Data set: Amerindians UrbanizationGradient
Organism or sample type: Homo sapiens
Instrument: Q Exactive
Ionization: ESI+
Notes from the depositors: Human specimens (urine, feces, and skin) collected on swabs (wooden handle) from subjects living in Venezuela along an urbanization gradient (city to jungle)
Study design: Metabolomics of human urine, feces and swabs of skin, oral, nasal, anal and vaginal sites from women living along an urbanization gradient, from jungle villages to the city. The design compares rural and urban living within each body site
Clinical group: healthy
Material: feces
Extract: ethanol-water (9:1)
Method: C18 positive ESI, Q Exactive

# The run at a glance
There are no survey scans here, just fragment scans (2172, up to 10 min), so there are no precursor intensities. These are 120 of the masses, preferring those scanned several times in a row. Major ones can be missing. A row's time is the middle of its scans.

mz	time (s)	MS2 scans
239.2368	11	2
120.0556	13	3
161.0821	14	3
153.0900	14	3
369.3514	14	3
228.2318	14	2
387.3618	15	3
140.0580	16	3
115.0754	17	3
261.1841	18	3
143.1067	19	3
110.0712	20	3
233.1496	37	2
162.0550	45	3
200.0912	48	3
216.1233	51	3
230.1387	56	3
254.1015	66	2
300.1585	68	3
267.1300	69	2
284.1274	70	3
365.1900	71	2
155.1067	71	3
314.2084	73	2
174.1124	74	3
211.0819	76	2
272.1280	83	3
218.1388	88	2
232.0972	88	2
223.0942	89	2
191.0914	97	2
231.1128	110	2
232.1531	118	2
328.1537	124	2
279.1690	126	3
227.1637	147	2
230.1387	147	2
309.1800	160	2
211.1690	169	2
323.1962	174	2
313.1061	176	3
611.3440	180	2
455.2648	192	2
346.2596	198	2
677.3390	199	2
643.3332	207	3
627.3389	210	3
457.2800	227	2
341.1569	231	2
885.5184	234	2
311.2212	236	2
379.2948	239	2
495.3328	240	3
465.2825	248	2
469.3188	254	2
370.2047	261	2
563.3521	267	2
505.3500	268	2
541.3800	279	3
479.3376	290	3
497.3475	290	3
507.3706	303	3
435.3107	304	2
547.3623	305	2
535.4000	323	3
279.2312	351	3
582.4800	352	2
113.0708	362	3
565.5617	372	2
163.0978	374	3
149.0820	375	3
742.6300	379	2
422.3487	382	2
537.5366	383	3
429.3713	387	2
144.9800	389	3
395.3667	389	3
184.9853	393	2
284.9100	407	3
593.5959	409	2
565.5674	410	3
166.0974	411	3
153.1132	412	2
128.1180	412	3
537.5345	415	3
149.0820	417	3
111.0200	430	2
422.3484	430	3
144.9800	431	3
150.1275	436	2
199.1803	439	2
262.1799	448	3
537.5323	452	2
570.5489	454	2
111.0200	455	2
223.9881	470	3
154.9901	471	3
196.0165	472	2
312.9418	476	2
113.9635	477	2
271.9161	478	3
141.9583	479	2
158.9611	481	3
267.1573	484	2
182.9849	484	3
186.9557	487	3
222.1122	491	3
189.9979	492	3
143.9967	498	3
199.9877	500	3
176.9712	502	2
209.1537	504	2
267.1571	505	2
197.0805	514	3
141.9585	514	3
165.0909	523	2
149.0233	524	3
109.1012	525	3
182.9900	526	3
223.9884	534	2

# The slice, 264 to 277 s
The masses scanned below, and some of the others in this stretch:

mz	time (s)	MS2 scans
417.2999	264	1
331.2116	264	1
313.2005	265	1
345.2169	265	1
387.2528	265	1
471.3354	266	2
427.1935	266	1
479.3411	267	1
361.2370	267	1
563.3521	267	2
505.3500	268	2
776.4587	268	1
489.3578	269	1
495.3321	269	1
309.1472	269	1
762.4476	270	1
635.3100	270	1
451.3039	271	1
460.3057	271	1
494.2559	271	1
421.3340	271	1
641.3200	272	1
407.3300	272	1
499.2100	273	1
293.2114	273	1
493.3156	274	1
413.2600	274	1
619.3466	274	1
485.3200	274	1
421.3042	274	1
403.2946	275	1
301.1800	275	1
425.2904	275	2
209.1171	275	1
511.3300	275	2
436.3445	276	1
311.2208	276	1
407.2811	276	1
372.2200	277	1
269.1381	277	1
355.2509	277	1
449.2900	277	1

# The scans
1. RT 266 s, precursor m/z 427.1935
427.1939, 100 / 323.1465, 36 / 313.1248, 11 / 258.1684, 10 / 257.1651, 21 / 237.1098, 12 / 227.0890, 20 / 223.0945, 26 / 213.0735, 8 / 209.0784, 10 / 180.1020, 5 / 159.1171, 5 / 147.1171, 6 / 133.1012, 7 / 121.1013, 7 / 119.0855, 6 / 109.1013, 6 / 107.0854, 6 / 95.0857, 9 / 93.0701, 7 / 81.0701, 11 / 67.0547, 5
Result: C19H32NaO9+; most likely C19H32O9 as [M+Na]+. No structure assigned. This ion alone may not settle the call.
Annotated peaks:
67.0547 C5H7+
81.0701 C6H9+
93.0701 C7H9+
95.0857 C7H11+
107.0854 C8H11+
109.1013 C8H13+
119.0855 C9H11+
121.1013 C9H13+
133.1012 C10H13+
147.1171 C11H15+
159.1171 C12H15+
209.0784 C9H14NaO4+
213.0735 C8H14NaO5+
223.0945 C10H16NaO4+
227.0890 C9H16NaO5+
237.1098 C11H18NaO4+
313.1248 C13H22NaO7+
323.1465 C15H24NaO6+
427.1939 C19H32NaO9+ (precursor)

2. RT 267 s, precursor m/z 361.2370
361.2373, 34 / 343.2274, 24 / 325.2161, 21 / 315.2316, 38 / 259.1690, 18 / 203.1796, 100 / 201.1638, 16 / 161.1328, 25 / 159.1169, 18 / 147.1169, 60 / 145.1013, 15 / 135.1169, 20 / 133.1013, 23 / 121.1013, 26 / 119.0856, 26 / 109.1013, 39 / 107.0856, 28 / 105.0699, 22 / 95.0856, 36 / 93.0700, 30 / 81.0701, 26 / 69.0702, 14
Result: Composition C22H33O4+; not identified further.
Annotated peaks:
69.0702 C5H9+
81.0701 C6H9+
93.0700 C7H9+
95.0856 C7H11+
105.0699 C8H9+
107.0856 C8H11+
109.1013 C8H13+
119.0856 C9H11+
121.1013 C9H13+
133.1013 C10H13+
135.1169 C10H15+
145.1013 C11H13+
147.1169 C11H15+
159.1169 C12H15+
161.1328 C12H17+
201.1638 C15H21+
203.1796 C15H23+
259.1690 C17H23O2+
315.2316 C21H31O2+ (CH2O2 lost)
325.2161 C22H29O2+ (2 H2O lost)
343.2274 C22H31O3+ (H2O lost)
361.2373 C22H33O4+ (precursor)

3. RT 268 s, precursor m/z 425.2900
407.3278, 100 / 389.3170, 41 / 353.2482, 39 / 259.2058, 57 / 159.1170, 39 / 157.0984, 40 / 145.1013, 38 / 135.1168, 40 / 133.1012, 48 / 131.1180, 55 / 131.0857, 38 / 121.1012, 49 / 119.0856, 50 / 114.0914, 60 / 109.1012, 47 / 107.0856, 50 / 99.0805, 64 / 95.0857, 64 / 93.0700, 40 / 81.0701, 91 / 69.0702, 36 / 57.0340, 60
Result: C24H41O6+; most likely C24H40O6 as [M+H]+. No structure assigned.
Annotated peaks:
57.0340 C3H5O+
69.0702 C5H9+
81.0701 C6H9+
93.0700 C7H9+
95.0857 C7H11+
99.0805 C6H11O+
107.0856 C8H11+
109.1012 C8H13+
119.0856 C9H11+
121.1012 C9H13+
131.0857 C10H11+
133.1012 C10H13+
135.1168 C10H15+
145.1013 C11H13+
159.1170 C12H15+
259.2058 C18H27O+
353.2482 C24H33O2+
Candidates for C24H40O6 [M+H]+, with the chance of each:
0.23 muqubilone, CC(=O)CCCC(C)(C)C(=O)CCC(C)=CCCC1(C)CCC(C(C)C(=O)O)OO1
0.04 CCC1C(CCCCCCC2(C)CC(C)(CC(=O)O)OO2)C2C(O)C(O)C=C(C)C12
0.73 other

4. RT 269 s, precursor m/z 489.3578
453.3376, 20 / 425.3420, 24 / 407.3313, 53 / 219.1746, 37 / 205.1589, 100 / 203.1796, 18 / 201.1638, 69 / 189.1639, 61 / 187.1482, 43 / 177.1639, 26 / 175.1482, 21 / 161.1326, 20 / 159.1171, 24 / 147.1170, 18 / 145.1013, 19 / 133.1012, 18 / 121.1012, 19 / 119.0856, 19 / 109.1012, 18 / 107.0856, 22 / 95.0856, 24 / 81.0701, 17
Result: [M+H]+ of C30H48O5: euscaphic acid, CC1CCC2(C(=O)O)CCC3(C)C(=CCC4C5(C)CC(O)C(O)C(C)(C)C5CCC43C)C2C1(C)O, or an isomer much like it.
Annotated peaks:
81.0701 C6H9+
95.0856 C7H11+
107.0856 C8H11+
109.1012 C8H13+
119.0856 C9H11+
121.1012 C9H13+
133.1012 C10H13+
145.1013 C11H13+
147.1170 C11H15+
159.1171 C12H15+
161.1326 C12H17+
175.1482 C13H19+
177.1639 C13H21+
187.1482 C14H19+
189.1639 C14H21+
201.1638 C15H21+
203.1796 C15H23+
205.1589 C14H21O+
219.1746 C15H23O+
407.3313 C29H43O+
425.3420 C29H45O2+ (CH2O2 + H2O lost)
453.3376 C30H45O3+ (2 H2O lost)
Candidates for C30H48O5 [M+H]+, with the chance of each:
0.49 euscaphic acid, CC1CCC2(C(=O)O)CCC3(C)C(=CCC4C5(C)CC(O)C(O)C(C)(C)C5CCC43C)C2C1(C)O
0.07 arjunic acid, CC1(C)CCC2(C(=O)O)CCC3(C)C(=CCC4C5(C)CC(O)C(O)C(C)(C)C5CCC43C)C2C1O
0.04 CC(C(=O)O)C1(O)CCC2C3=CCC4C5(C)CC(O)C(O)C(C)(C)C5CCC4(C)C3(C)CCC21C
0.04 CC1(C)CCC2(C(=O)O)CCC3(C)C(=CCC4C5(C)CC(O)C(O)C(C)(C)C5CCC43C)C2(O)C1
0.36 other

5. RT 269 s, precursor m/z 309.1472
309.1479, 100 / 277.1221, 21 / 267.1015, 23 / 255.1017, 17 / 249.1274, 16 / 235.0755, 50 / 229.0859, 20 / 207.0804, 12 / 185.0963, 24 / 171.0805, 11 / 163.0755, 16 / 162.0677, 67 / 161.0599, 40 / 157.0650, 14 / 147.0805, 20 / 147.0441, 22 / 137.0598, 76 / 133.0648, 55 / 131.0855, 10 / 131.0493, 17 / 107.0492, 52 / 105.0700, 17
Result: Composition C20H21O3+; not identified further.
Annotated peaks:
105.0700 C8H9+
107.0492 C7H7O+
131.0493 C9H7O+
131.0855 C10H11+
133.0648 C9H9O+
137.0598 C8H9O2+
147.0441 C9H7O2+
147.0805 C10H11O+
157.0650 C11H9O+
161.0599 C10H9O2+
162.0677 C10H10O2+•
163.0755 C10H11O2+
171.0805 C12H11O+
185.0963 C13H13O+
207.0804 C15H11O+
229.0859 C14H13O3+ (C6H8 lost)
235.0755 C16H11O2+ (C4H10O lost)
249.1274 C18H17O+ (C2H4O2 lost)
255.1017 C16H15O3+ (C4H6 lost)
267.1015 C17H15O3+ (C3H6 lost)
277.1221 C19H17O2+ (CH4O lost)
309.1479 C20H21O3+ (precursor)

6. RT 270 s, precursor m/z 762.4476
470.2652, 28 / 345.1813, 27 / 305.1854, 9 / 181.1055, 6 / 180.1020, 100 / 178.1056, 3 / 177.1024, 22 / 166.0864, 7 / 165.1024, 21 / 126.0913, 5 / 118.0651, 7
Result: Low-mass fragments fit 165.1024 C9H13N2O+, 118.0651 C8H8N+.

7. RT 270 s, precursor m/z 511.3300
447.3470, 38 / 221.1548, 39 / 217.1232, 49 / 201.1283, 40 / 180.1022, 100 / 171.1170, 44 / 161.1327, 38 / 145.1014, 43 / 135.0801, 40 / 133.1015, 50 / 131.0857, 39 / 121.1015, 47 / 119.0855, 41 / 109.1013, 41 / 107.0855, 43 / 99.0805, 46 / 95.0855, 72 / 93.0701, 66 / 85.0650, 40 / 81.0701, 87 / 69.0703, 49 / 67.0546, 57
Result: Low-mass fragments fit 171.1170 C13H15+, 161.1327 C12H17+, 145.1014 C11H13+, 133.1015 C10H13+, 131.0857 C10H11+, 121.1015 C9H13+, 119.0855 C9H11+, 109.1013 C8H13+, 107.0855 C8H11+, 99.0805 C6H11O+, 95.0855 C7H11+, 93.0701 C7H9+, 85.0650 C5H9O+, 81.0701 C6H9+, 69.0703 C5H9+, 67.0546 C5H7+.

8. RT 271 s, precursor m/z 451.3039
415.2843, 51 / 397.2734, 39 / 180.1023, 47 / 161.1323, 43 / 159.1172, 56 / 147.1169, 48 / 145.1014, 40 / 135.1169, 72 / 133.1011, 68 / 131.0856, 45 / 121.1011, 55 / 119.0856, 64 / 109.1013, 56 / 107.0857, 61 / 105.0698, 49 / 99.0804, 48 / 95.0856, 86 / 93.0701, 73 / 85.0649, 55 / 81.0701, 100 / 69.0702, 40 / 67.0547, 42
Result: Composition C26H43O6+; not identified further.
Annotated peaks:
67.0547 C5H7+
69.0702 C5H9+
81.0701 C6H9+
85.0649 C5H9O+
93.0701 C7H9+
95.0856 C7H11+
99.0804 C6H11O+
105.0698 C8H9+
107.0857 C8H11+
109.1013 C8H13+
119.0856 C9H11+
121.1011 C9H13+
131.0856 C10H11+
133.1011 C10H13+
135.1169 C10H15+
145.1014 C11H13+
147.1169 C11H15+
159.1172 C12H15+
161.1323 C12H17+
397.2734 C26H37O3+ (3 H2O lost)
415.2843 C26H39O4+ (2 H2O lost)

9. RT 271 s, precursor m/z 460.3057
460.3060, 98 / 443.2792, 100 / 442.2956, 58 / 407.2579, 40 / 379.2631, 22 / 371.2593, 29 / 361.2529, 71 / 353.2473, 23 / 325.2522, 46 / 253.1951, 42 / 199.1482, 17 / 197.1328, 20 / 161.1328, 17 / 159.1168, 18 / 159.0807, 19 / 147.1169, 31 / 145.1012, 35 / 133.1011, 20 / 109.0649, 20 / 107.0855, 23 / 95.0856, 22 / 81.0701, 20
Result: Composition C27H42NO5+; not identified further.
Annotated peaks:
81.0701 C6H9+
95.0856 C7H11+
107.0855 C8H11+
109.0649 C7H9O+
133.1011 C10H13+
145.1012 C11H13+
147.1169 C11H15+
159.0807 C11H11O+
159.1168 C12H15+
161.1328 C12H17+
197.1328 C15H17+
199.1482 C15H19+
253.1951 C19H25+
325.2522 C23H33O+
353.2473 C24H33O2+
361.2529 C26H33O+
371.2593 C24H35O3+ (C3H7NO2 lost)
379.2631 C26H35O2+
407.2579 C27H35O3+ (2 H2O + NH3 lost)
442.2956 C27H40NO4+ (H2O lost)
443.2792 C27H39O5+ (NH3 lost)
460.3060 C27H42NO5+ (precursor)

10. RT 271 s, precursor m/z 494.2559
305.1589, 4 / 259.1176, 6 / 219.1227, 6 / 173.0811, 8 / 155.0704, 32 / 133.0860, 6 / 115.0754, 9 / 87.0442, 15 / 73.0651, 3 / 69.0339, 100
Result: C22H40NO11+; most likely C22H36O11 as [M+NH4]+. No structure assigned. Class: Carboxylic acids and derivatives.
Annotated peaks:
69.0339 C4H5O+
87.0442 C4H7O2+
115.0754 C6H11O2+
133.0860 C6H13O3+
155.0704 C8H11O3+
173.0811 C8H13O4+
219.1227 C10H19O5+
259.1176 C12H19O6+
305.1589 C14H25O7+
Candidates for C22H36O11 [M+NH4]+, with the chance of each:
0.19 CCOC(=O)CC(C)OC(=O)CC(C)OC(=O)CC(C)OC(=O)CC(C)OC(=O)CC(C)O (in silico)
0.81 other

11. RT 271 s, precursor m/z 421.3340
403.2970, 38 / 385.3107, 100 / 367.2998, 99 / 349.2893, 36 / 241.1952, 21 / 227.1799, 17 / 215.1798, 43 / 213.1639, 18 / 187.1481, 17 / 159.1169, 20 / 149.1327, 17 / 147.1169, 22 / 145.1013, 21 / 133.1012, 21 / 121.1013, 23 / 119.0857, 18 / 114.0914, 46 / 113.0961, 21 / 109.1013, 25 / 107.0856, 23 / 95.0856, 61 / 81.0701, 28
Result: Low-mass fragments fit 159.1169 C12H15+, 149.1327 C11H17+, 147.1169 C11H15+, 145.1013 C11H13+, 133.1012 C10H13+, 121.1013 C9H13+, 119.0857 C9H11+, 114.0914 C6H12NO+, 113.0961 C7H13O+, 109.1013 C8H13+, 107.0856 C8H11+, 95.0856 C7H11+, 81.0701 C6H9+.

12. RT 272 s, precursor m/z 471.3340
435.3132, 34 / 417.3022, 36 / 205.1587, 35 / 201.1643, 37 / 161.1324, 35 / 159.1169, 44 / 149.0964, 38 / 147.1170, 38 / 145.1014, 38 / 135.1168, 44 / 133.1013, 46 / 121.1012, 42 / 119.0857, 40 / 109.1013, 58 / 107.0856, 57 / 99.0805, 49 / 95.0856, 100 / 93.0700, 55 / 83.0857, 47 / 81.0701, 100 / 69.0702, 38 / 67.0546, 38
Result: Losses from the precursor: 2 H2O to 435.3132, 3 H2O to 417.3022. Low-mass fragments fit 161.1324 C12H17+, 159.1169 C12H15+, 149.0964 C10H13O+, 147.1170 C11H15+, 145.1014 C11H13+, 135.1168 C10H15+, 133.1013 C10H13+, 121.1012 C9H13+, 119.0857 C9H11+, 109.1013 C8H13+, 107.0856 C8H11+, 99.0805 C6H11O+, 95.0856 C7H11+, 93.0700 C7H9+, 83.0857 C6H11+, 81.0701 C6H9+, 69.0702 C5H9+, 67.0546 C5H7+.

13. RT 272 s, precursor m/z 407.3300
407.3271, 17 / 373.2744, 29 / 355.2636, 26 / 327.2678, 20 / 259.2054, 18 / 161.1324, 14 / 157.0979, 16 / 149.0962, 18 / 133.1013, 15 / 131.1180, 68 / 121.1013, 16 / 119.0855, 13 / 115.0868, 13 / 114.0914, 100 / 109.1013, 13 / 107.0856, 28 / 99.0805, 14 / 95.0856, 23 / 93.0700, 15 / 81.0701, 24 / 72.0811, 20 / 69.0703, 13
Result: Low-mass fragments fit 161.1324 C12H17+, 149.0962 C10H13O+, 133.1013 C10H13+, 131.1180 C6H15N2O+, 121.1013 C9H13+, 119.0855 C9H11+, 115.0868 C5H11N2O+, 114.0914 C6H12NO+, 109.1013 C8H13+, 107.0856 C8H11+, 99.0805 C6H11O+, 95.0856 C7H11+, 93.0700 C7H9+, 81.0701 C6H9+, 72.0811 C4H10N+, 69.0703 C5H9+.

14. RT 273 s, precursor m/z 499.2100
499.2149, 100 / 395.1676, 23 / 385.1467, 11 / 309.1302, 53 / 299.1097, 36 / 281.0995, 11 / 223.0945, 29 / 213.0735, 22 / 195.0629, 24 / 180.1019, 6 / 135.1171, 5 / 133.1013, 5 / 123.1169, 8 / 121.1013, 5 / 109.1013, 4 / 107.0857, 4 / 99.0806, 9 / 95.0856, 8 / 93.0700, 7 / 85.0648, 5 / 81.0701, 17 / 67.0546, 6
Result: Comes out with scan 10, and the two masses fit one molecule, C22H36O11, as [M+NH4]+ there and [M+Na]+ here. Without that clue: Low-mass fragments fit 135.1171 C10H15+, 133.1013 C10H13+, 123.1169 C9H15+, 121.1013 C9H13+, 109.1013 C8H13+, 107.0857 C8H11+, 99.0806 C6H11O+, 95.0856 C7H11+, 93.0700 C7H9+, 85.0648 C5H9O+, 81.0701 C6H9+, 67.0546 C5H7+.

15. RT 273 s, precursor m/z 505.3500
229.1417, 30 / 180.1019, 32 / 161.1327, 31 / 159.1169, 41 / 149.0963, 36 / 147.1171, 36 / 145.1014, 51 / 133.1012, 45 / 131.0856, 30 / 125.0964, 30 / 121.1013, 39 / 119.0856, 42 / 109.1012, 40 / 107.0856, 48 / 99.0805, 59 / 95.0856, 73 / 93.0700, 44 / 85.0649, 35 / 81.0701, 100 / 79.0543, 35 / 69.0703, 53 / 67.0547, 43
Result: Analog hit: Cucurbitacin IIb | CC(C)(O)CCC(=O)C(C)(O)C1C(O)CC2(C)C3CC=C4C(CC(O)C(O)C4(C)C)C3(C)C(=O)CC12C | [M+H-H2O]+ | delta +2.0157 | +H2. (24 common, 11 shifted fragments) Ion formula C30H49O6+. The scaffold is a hypothesis.
Annotated peaks:
67.0547 C5H7+
69.0703 C5H9+
79.0543 C6H7+
81.0701 C6H9+
85.0649 C5H9O+
93.0700 C7H9+
95.0856 C7H11+
99.0805 C6H11O+
107.0856 C8H11+
109.1012 C8H13+
119.0856 C9H11+
121.1013 C9H13+
125.0964 C8H13O+
131.0856 C10H11+
133.1012 C10H13+
145.1014 C11H13+
147.1171 C11H15+
149.0963 C10H13O+
159.1169 C12H15+
161.1327 C12H17+

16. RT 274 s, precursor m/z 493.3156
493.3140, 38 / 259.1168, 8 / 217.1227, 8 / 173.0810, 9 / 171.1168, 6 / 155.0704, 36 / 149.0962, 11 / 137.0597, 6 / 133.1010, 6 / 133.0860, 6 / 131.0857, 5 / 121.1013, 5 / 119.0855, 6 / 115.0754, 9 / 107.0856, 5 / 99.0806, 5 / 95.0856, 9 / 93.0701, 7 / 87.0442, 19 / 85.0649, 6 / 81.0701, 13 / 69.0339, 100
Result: Tentative composition C28H45O7+.
Annotated peaks:
69.0339 C4H5O+
81.0701 C6H9+
85.0649 C5H9O+
87.0442 C4H7O2+
93.0701 C7H9+
95.0856 C7H11+
99.0806 C6H11O+
107.0856 C8H11+
115.0754 C6H11O2+
119.0855 C9H11+
121.1013 C9H13+
131.0857 C10H11+
133.1010 C10H13+
137.0597 C8H9O2+
149.0962 C10H13O+
155.0704 C8H11O3+
171.1168 C13H15+
173.0810 C8H13O4+
217.1227 C14H17O2+
259.1168 C12H19O6+
493.3140 C28H45O7+ (precursor)

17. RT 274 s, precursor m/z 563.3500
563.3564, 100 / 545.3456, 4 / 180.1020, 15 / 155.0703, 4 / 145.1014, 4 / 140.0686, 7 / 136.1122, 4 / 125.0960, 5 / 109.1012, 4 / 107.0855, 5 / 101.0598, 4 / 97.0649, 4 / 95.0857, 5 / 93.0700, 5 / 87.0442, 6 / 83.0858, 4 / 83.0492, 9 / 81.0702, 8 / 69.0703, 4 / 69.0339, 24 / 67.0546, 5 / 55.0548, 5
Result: Low-mass fragments fit 155.0703 C8H11O3+, 145.1014 C11H13+, 136.1122 C9H14N+, 125.0960 C8H13O+, 109.1012 C8H13+, 107.0855 C8H11+, 101.0598 C5H9O2+, 97.0649 C6H9O+, 95.0857 C7H11+, 93.0700 C7H9+, 87.0442 C4H7O2+, 83.0858 C6H11+, 83.0492 C5H7O+, 81.0702 C6H9+, 69.0703 C5H9+, 69.0339 C4H5O+, 67.0546 C5H7+, 55.0548 C4H7+. Ranked ion formulas (unconfirmed): C31H51N2O5S+ 0.09.

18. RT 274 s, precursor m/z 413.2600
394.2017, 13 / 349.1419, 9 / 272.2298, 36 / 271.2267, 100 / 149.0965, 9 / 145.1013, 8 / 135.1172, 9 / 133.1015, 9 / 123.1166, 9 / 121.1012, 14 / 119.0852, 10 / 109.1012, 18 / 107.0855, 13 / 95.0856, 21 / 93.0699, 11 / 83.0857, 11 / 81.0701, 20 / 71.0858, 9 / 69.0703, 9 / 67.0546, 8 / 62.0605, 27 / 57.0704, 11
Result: Low-mass fragments fit 149.0965 C10H13O+, 145.1013 C11H13+, 135.1172 C10H15+, 133.1015 C10H13+, 123.1166 C9H15+, 121.1012 C9H13+, 119.0852 C9H11+, 109.1012 C8H13+, 107.0855 C8H11+, 95.0856 C7H11+, 93.0699 C7H9+, 83.0857 C6H11+, 81.0701 C6H9+, 71.0858 C5H11+, 69.0703 C5H9+, 67.0546 C5H7+, 62.0605 C2H8NO+, 57.0704 C4H9+.

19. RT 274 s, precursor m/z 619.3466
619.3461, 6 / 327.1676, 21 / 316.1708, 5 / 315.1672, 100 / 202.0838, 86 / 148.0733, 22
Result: [M+Na]+ of C33H48N4O6, probably Stercobilinogen, CCC1C(=O)NC(Cc2[nH]c(Cc3[nH]c(CC4NC(=O)C(C)C4CC)c(C)c3CCC(=O)O)c(CCC(=O)O)c2C)C1C.
Annotated peaks:
148.0733 C7H11NNaO+
202.0838 C10H13NNaO2+
619.3461 C33H48N4NaO6+ (precursor)
Candidates for C33H48N4O6 [M+Na]+, with the chance of each:
0.77 Stercobilinogen, CCC1C(=O)NC(Cc2[nH]c(Cc3[nH]c(CC4NC(=O)C(C)C4CC)c(C)c3CCC(=O)O)c(CCC(=O)O)c2C)C1C
0.23 other

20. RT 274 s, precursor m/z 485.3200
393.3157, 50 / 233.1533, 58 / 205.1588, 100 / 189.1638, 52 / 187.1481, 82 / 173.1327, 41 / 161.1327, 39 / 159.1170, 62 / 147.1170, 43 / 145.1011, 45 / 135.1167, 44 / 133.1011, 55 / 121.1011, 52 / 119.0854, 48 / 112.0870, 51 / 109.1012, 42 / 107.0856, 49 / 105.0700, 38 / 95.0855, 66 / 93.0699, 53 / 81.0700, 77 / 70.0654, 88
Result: Low-mass fragments fit 173.1327 C13H17+, 161.1327 C12H17+, 159.1170 C12H15+, 147.1170 C11H15+, 145.1011 C11H13+, 135.1167 C10H15+, 133.1011 C10H13+, 121.1011 C9H13+, 119.0854 C9H11+, 112.0870 C5H10N3+, 109.1012 C8H13+, 107.0856 C8H11+, 105.0700 C8H9+, 95.0855 C7H11+, 93.0699 C7H9+, 81.0700 C6H9+, 70.0654 C4H8N+. Ranked ion formulas (unconfirmed): C25H45N2O7+ 0.09.

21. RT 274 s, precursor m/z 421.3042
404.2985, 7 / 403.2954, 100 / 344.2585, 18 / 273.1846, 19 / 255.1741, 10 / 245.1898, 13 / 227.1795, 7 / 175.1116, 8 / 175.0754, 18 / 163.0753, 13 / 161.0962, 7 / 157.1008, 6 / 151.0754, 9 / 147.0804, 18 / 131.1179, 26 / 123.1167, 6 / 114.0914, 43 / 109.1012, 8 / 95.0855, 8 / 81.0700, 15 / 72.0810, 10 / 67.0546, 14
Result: C24H41N2O4+; most likely C24H40N2O4 as [M+H]+. No structure assigned.
Annotated peaks:
67.0546 C5H7+
72.0810 C4H10N+
81.0700 C6H9+
95.0855 C7H11+
109.1012 C8H13+
114.0914 C6H12NO+
123.1167 C9H15+
131.1179 C6H15N2O+
147.0804 C10H11O+
151.0754 C9H11O2+
157.1008 C12H13+
161.0962 C11H13O+
163.0753 C10H11O2+
175.0754 C11H11O2+
175.1116 C12H15O+
227.1795 C17H23+
245.1898 C17H25O+
273.1846 C18H25O2+
344.2585 C22H34NO2+ (C2H7NO2 lost)
403.2954 C24H39N2O3+ (H2O lost)

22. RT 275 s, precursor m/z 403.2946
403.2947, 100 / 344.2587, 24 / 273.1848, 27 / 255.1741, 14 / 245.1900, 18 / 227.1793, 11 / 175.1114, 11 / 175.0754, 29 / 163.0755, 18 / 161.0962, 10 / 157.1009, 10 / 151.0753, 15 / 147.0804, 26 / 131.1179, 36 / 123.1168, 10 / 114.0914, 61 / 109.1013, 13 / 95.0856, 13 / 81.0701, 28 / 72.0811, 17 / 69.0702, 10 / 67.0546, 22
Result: Appears at about the same time as scan 21, and together they fit one molecule, C24H40N2O4, as [M+H]+ there and [M+H-H2O]+ here. So this ion is probably C24H39N2O3+.
Annotated peaks:
67.0546 C5H7+
69.0702 C5H9+
72.0811 C4H10N+
81.0701 C6H9+
95.0856 C7H11+
109.1013 C8H13+
114.0914 C6H12NO+
123.1168 C9H15+
131.1179 C6H15N2O+
147.0804 C10H11O+
151.0753 C9H11O2+
157.1009 C12H13+
161.0962 C11H13O+
163.0755 C10H11O2+
175.0754 C11H11O2+
175.1114 C12H15O+
227.1793 C17H23+
245.1900 C17H25O+
255.1741 C18H23O+
273.1848 C18H25O2+
344.2587 C22H34NO2+ (C2H5NO lost)
403.2947 C24H39N2O3+ (precursor)

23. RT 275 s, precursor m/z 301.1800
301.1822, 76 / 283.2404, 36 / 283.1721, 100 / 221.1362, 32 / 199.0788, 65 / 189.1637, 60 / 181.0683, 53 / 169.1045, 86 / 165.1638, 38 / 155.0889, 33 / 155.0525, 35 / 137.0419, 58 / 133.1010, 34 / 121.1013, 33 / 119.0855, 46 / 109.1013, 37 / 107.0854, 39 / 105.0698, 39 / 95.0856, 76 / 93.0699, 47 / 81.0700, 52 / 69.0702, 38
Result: Low-mass fragments fit 165.1638 C12H21+, 133.1010 C10H13+, 121.1013 C9H13+, 119.0855 C9H11+, 109.1013 C8H13+, 107.0854 C8H11+, 105.0698 C8H9+, 95.0856 C7H11+, 93.0699 C7H9+, 81.0700 C6H9+, 69.0702 C5H9+.

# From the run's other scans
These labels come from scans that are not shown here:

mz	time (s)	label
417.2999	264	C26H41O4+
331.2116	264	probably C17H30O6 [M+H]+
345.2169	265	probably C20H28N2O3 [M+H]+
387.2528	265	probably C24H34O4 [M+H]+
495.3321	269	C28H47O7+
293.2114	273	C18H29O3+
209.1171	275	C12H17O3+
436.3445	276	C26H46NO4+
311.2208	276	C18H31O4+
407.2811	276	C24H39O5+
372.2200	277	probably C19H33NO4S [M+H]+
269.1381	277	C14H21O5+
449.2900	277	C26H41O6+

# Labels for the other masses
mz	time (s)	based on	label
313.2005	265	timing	probably [M+H-H2O]+ of the molecule that gives 331.2116 (C17H30O6)
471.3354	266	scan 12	unassigned
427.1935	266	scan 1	probably C19H32O9 [M+Na]+
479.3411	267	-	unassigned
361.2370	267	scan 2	C22H33O4+
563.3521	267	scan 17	unassigned
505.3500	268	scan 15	C30H49O6+
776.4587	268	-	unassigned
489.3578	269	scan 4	euscaphic acid or an isomer, C30H48O5 [M+H]+
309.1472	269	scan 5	C20H21O3+
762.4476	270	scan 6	unassigned
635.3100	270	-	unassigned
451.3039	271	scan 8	C26H43O6+
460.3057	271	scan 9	C27H42NO5+
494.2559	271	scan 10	probably C22H36O11 [M+NH4]+
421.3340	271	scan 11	unassigned
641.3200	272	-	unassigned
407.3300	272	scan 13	unassigned
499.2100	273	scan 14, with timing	probably [M+Na]+ of the molecule that gives 494.2559 (C22H36O11)
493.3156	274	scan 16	tentatively C28H45O7+
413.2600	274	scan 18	unassigned
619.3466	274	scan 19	likely Stercobilinogen, C33H48N4O6 [M+Na]+
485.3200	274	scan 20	unassigned
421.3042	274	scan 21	probably C24H40N2O4 [M+H]+
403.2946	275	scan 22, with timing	probably [M+H-H2O]+ of the molecule that gives 421.3042 (C24H40N2O4)
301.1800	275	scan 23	unassigned
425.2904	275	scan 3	probably C24H40O6 [M+H]+
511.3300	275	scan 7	unassigned
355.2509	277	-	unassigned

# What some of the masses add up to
- At 264 s, 2 masses probably come from one molecule, C17H30O6: 331.2116 [M+H]+ and 313.2005 [M+H-H2O]+.
- At 271 s, 2 masses probably come from one molecule, C22H36O11: 494.2559 [M+NH4]+ and 499.2100 [M+Na]+.
- At 274 s, 2 masses probably come from one molecule, C24H40N2O4: 421.3042 [M+H]+ and 403.2946 [M+H-H2O]+.